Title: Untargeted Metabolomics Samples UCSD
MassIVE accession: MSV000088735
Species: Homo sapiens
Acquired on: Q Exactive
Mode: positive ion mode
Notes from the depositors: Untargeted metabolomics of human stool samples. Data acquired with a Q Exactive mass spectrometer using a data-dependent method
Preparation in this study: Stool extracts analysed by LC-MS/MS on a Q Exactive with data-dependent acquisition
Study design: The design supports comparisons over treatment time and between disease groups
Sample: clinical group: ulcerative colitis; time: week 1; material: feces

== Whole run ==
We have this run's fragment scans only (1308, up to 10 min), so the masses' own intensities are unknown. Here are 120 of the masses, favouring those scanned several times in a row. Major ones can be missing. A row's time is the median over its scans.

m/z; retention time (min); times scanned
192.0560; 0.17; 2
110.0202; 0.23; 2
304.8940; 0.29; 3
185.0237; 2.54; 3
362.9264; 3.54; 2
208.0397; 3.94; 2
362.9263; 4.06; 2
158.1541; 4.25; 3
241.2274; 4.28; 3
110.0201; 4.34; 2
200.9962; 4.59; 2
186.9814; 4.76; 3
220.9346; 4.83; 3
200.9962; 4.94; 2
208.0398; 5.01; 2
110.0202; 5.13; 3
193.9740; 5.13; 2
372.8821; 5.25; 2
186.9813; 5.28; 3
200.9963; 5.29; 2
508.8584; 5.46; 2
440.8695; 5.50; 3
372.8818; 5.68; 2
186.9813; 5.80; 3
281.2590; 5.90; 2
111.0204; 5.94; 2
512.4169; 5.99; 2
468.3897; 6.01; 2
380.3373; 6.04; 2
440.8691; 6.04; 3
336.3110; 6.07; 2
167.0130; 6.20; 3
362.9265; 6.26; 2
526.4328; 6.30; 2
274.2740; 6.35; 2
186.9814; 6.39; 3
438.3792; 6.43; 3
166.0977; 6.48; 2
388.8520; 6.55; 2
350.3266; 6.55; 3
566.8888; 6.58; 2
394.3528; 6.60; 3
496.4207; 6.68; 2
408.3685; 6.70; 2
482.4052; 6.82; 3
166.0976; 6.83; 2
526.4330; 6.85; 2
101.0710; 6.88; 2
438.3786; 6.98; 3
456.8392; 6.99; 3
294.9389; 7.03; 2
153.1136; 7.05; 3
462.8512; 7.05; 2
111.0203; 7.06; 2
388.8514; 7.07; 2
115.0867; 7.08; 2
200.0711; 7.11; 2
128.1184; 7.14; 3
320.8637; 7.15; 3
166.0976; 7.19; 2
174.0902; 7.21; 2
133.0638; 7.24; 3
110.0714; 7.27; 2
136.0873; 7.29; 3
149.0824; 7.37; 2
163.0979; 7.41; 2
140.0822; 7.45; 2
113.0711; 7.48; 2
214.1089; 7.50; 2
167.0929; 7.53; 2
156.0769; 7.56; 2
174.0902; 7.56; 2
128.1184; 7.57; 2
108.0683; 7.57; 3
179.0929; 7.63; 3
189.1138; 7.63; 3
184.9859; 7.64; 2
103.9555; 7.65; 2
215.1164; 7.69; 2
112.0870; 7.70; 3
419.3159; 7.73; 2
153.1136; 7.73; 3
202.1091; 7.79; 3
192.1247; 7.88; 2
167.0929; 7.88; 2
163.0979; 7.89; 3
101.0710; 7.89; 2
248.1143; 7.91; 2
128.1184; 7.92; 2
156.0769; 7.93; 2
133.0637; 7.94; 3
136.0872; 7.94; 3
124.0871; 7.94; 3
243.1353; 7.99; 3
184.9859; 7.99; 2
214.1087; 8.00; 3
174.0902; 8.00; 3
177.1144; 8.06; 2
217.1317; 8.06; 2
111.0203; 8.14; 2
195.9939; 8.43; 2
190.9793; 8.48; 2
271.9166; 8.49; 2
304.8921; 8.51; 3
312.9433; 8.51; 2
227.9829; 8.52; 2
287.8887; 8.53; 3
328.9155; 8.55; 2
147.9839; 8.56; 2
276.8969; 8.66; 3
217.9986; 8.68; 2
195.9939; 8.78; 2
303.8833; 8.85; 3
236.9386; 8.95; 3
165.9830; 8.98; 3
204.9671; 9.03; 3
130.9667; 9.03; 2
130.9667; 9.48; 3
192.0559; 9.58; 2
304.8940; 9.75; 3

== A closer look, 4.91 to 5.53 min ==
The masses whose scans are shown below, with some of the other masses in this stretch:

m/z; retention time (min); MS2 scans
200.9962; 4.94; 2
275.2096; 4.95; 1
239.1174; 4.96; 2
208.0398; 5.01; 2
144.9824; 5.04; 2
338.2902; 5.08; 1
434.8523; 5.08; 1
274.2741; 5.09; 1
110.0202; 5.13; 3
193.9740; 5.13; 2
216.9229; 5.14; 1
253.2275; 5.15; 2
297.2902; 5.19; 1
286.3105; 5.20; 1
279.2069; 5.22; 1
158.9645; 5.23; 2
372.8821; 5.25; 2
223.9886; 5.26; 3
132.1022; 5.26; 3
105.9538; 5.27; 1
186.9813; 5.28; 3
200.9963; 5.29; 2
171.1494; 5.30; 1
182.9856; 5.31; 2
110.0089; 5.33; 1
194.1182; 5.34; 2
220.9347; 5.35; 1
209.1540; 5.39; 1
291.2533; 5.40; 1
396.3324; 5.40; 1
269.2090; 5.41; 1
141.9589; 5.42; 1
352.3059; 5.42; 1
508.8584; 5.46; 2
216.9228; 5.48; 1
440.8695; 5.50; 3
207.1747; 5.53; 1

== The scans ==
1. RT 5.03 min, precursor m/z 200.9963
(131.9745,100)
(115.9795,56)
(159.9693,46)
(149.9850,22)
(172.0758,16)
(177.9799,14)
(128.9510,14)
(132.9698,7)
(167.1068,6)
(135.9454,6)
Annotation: Likely inorganic or metal-containing ion. Estimated probability 0.80.

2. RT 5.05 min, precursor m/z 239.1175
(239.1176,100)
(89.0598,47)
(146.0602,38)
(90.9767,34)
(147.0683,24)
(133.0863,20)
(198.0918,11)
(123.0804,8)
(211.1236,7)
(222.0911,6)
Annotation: Ion formula probably C15H15N2O+. This spectrum alone may not be enough to confirm it.

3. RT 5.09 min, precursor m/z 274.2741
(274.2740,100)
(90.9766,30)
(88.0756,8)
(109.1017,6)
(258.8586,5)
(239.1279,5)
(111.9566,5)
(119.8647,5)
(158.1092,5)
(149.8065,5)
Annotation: Ion formula probably C16H36NO2+.

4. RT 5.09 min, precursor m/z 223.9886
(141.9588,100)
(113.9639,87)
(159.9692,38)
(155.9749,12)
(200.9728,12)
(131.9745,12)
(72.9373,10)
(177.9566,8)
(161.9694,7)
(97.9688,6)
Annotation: Likely inorganic or metal-containing ion. Estimated probability 0.80.

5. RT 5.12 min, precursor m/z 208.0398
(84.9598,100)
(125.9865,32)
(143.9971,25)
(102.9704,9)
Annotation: Probably not a sample metabolite as such: calcium adduct ion, CaC7H10N3O2+. Estimated probability 0.80.

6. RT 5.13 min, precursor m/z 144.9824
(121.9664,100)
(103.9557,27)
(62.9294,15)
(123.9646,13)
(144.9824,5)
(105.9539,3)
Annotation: Likely inorganic or metal-containing ion. Estimated probability 0.80.

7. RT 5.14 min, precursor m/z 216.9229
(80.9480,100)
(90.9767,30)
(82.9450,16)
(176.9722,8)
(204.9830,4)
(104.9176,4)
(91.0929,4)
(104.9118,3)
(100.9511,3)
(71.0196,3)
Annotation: Probably not a sample metabolite as such: salt cluster ion, C2O2ClF3Na3+. Estimated probability 0.97.

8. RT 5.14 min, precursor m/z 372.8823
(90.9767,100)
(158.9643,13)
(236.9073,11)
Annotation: Likely inorganic or metal-containing ion. Estimated probability 0.80.

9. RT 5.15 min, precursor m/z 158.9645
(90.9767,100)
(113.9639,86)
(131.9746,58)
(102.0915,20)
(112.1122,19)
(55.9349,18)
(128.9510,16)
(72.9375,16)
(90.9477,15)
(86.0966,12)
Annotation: Likely salt cluster ion. This scan alone may not settle the call. Estimated probability 0.78.

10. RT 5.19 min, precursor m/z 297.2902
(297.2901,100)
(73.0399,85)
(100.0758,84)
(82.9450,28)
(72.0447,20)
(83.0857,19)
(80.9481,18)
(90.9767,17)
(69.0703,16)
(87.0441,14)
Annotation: Tentatively [(Z)-heptadec-8-enyl]urea, CCCCCCCCC=CCCCCCCCNC(N)=O or a related isomer (C18H36N2O, [M+H]+). Estimated probability 0.57.
Fragment ions:
69.0703 C5H9+
72.0447 C3H6NO+
73.0399 C2H5N2O+
83.0857 C6H11+
100.0758 C5H10NO+
297.2901 precursor

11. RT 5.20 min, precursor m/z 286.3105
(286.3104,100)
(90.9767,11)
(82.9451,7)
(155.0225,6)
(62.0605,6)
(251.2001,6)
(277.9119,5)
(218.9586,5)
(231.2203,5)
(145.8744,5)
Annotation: Ion formula C18H40NO+; adduct and structure open. This scan alone may not settle the call.

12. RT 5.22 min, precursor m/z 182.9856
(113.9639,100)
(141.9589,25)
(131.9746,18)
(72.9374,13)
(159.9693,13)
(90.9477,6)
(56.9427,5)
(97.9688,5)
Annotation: Likely inorganic or metal-containing ion. Estimated probability 0.80.

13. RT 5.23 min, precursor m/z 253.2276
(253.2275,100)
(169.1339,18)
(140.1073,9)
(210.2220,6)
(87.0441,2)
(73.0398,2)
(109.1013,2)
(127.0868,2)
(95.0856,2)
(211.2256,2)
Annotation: Ion formula probably C15H29N2O+. Estimated probability 0.81.
Fragment ions:
73.0398 C2H5N2O+
95.0856 C7H11+
109.1013 C8H13+
127.0868 C6H11N2O+
140.1073 C8H14NO+
169.1339 C9H17N2O+ loss of C6H12
210.2220 C14H28N+ loss of HNCO
253.2275 precursor

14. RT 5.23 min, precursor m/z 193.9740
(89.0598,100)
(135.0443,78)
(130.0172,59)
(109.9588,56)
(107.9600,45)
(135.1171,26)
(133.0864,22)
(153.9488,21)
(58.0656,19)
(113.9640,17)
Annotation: Unknown.

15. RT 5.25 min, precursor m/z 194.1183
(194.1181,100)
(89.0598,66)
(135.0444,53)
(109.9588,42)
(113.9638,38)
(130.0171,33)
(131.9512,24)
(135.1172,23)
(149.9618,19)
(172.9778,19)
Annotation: Ion formula probably C11H16NO2+.

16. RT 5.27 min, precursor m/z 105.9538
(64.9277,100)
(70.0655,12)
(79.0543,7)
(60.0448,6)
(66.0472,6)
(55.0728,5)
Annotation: Unassigned.

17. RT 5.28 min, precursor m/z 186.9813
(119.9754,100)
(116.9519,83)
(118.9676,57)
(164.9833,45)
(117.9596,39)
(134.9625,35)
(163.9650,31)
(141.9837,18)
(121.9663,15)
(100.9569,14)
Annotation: Likely inorganic or metal-containing ion. Estimated probability 0.80.

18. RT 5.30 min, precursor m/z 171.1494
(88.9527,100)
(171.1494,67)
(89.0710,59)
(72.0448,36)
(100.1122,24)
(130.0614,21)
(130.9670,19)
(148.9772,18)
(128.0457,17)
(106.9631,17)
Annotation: Ion formula probably C9H19N2O+. Much of the strong signal is not assigned to this ion.

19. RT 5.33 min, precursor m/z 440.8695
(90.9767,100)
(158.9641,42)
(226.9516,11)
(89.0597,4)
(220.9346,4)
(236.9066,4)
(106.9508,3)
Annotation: Likely inorganic or metal-containing ion. Estimated probability 0.80.

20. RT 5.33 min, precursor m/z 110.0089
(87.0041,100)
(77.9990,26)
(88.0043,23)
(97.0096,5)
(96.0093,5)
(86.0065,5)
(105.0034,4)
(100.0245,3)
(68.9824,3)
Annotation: Probably not a sample metabolite as such: magnesium adduct ion, MgC3H4NO2+. Estimated probability 0.94.

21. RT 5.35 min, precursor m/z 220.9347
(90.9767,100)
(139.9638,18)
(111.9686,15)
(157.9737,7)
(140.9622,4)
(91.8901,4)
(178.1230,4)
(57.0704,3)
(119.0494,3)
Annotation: Likely inorganic or metal-containing ion. Estimated probability 0.80.

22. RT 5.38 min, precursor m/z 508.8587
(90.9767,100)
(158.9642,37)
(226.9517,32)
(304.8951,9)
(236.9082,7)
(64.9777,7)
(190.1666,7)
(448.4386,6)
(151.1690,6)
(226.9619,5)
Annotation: Likely inorganic or metal-containing ion. Estimated probability 0.80.

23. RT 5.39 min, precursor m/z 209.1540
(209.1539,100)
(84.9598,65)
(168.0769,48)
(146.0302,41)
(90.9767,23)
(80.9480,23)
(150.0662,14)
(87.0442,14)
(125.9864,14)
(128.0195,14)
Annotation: Ion formula probably C13H21O2+. Possibly formed in the source. Much of the strong signal is not assigned to this ion.

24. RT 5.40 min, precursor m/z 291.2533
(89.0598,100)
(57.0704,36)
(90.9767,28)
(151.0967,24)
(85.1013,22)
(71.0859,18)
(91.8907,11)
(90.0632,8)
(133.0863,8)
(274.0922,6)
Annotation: Likely 2-[2-(2-decoxyethoxy)ethoxy]ethanol, CCCCCCCCCCOCCOCCOCCO or a close isomer (C16H34O4, [M+H]+). Estimated probability 0.72. Class: Organooxygen compounds.
Fragment ions:
57.0704 C4H9+
71.0859 C5H11+
85.1013 C6H13+
151.0967 C6H15O4+

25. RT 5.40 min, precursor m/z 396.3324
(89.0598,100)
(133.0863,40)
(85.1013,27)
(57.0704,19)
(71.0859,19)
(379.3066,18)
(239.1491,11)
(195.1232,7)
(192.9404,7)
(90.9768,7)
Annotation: Tentatively 2-[2-[2-[2-(2-decoxyethoxy)ethoxy]ethoxy]ethoxy]ethanol, CCCCCCCCCCOCCOCCOCCOCCOCCO or a related isomer (C20H42O6, [M+NH4]+). Estimated probability 0.51. Class: Organooxygen compounds.
Fragment ions:
57.0704 C4H9+
71.0859 C5H11+
85.1013 C6H13+
89.0598 C4H9O2+
133.0863 C6H13O3+
195.1232 C8H19O5+
239.1491 C10H23O6+
379.3066 C20H43O6+ loss of NH3

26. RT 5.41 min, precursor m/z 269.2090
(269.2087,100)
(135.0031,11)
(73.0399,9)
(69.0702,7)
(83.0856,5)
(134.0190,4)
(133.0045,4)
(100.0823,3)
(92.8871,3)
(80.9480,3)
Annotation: Ion formula C14H30NaO3+; adduct and structure open. This ion alone may not settle the call.

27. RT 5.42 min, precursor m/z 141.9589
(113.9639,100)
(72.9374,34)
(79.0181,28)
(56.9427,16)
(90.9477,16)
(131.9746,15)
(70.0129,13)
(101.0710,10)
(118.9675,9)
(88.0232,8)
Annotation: Likely inorganic or metal-containing ion. Estimated probability 0.80.

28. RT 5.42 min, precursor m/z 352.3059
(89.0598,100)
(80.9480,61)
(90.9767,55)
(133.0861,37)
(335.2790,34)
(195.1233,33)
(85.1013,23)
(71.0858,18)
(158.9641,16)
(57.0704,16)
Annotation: Tentatively 2-[2-[2-(2-decoxyethoxy)ethoxy]ethoxy]ethanol, CCCCCCCCCCOCCOCCOCCOCCO or a related isomer (C18H38O5, [M+NH4]+). Estimated probability 0.59. Class: Organooxygen compounds.
Fragment ions:
57.0704 C4H9+
71.0858 C5H11+
85.1013 C6H13+
195.1233 C8H19O5+
335.2790 C18H39O5+ loss of NH3

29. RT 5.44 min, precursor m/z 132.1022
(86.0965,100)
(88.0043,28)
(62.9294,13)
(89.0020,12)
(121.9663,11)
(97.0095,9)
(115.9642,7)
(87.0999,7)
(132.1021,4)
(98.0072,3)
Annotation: Tentatively Leucine, CC(C)CC(N)C(=O)O or a related isomer (C6H13NO2, [M+H]+). Estimated probability 0.67. Class: Carboxylic acids and derivatives.
Fragment ions:
86.0965 C5H12N+ loss of CH2O2
132.1021 precursor

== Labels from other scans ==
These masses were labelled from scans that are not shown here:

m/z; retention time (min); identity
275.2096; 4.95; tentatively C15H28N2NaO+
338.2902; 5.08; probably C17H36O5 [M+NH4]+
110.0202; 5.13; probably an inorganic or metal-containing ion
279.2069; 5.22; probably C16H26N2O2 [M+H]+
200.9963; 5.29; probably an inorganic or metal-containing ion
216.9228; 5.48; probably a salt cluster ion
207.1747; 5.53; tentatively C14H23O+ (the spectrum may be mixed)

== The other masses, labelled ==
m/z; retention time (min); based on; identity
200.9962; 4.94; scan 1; probably an inorganic or metal-containing ion
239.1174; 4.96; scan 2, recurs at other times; tentatively C15H15N2O+ (perhaps background, or a peak's tail)
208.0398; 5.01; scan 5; probably a calcium adduct ion
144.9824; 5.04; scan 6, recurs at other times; probably an inorganic or metal-containing ion (perhaps background, or a peak's tail)
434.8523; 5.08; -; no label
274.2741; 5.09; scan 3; tentatively C16H36NO2+
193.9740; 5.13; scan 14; no label
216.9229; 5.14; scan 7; probably a salt cluster ion
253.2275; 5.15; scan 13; tentatively C15H29N2O+
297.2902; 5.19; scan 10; tentatively [(Z)-heptadec-8-enyl]urea or an isomer, C18H36N2O [M+H]+
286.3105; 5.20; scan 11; probably C18H40NO+
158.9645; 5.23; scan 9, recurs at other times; probably a salt cluster ion (perhaps background, or a peak's tail)
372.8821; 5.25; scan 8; probably an inorganic or metal-containing ion
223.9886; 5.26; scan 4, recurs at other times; probably an inorganic or metal-containing ion (perhaps background, or a peak's tail)
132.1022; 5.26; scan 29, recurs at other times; tentatively Leucine or an isomer, C6H13NO2 [M+H]+ (perhaps background, or a peak's tail)
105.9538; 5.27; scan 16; no label
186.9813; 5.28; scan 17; probably an inorganic or metal-containing ion
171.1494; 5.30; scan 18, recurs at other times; tentatively C9H19N2O+ (the spectrum may be mixed) (perhaps background, or a peak's tail)
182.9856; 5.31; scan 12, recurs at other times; probably an inorganic or metal-containing ion (perhaps background, or a peak's tail)
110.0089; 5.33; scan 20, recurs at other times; probably a magnesium adduct ion (perhaps background, or a peak's tail)
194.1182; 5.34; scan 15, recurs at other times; tentatively C11H16NO2+ (perhaps background, or a peak's tail)
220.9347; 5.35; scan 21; probably an inorganic or metal-containing ion
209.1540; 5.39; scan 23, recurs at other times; tentatively C13H21O2+ (the spectrum may be mixed) (perhaps background, or a peak's tail)
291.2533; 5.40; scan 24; likely 2-[2-(2-decoxyethoxy)ethoxy]ethanol or an isomer, C16H34O4 [M+H]+, usually a lab contaminant
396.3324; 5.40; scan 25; tentatively 2-[2-[2-[2-(2-decoxyethoxy)ethoxy]ethoxy]ethoxy]ethanol or an isomer, C20H42O6 [M+NH4]+, usually a lab contaminant
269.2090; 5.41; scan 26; probably C14H30NaO3+
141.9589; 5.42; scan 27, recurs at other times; probably an inorganic or metal-containing ion (perhaps background, or a peak's tail)
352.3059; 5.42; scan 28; tentatively 2-[2-[2-(2-decoxyethoxy)ethoxy]ethoxy]ethanol or an isomer, C18H38O5 [M+NH4]+, usually a lab contaminant
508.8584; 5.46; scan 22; probably an inorganic or metal-containing ion
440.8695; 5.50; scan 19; probably an inorganic or metal-containing ion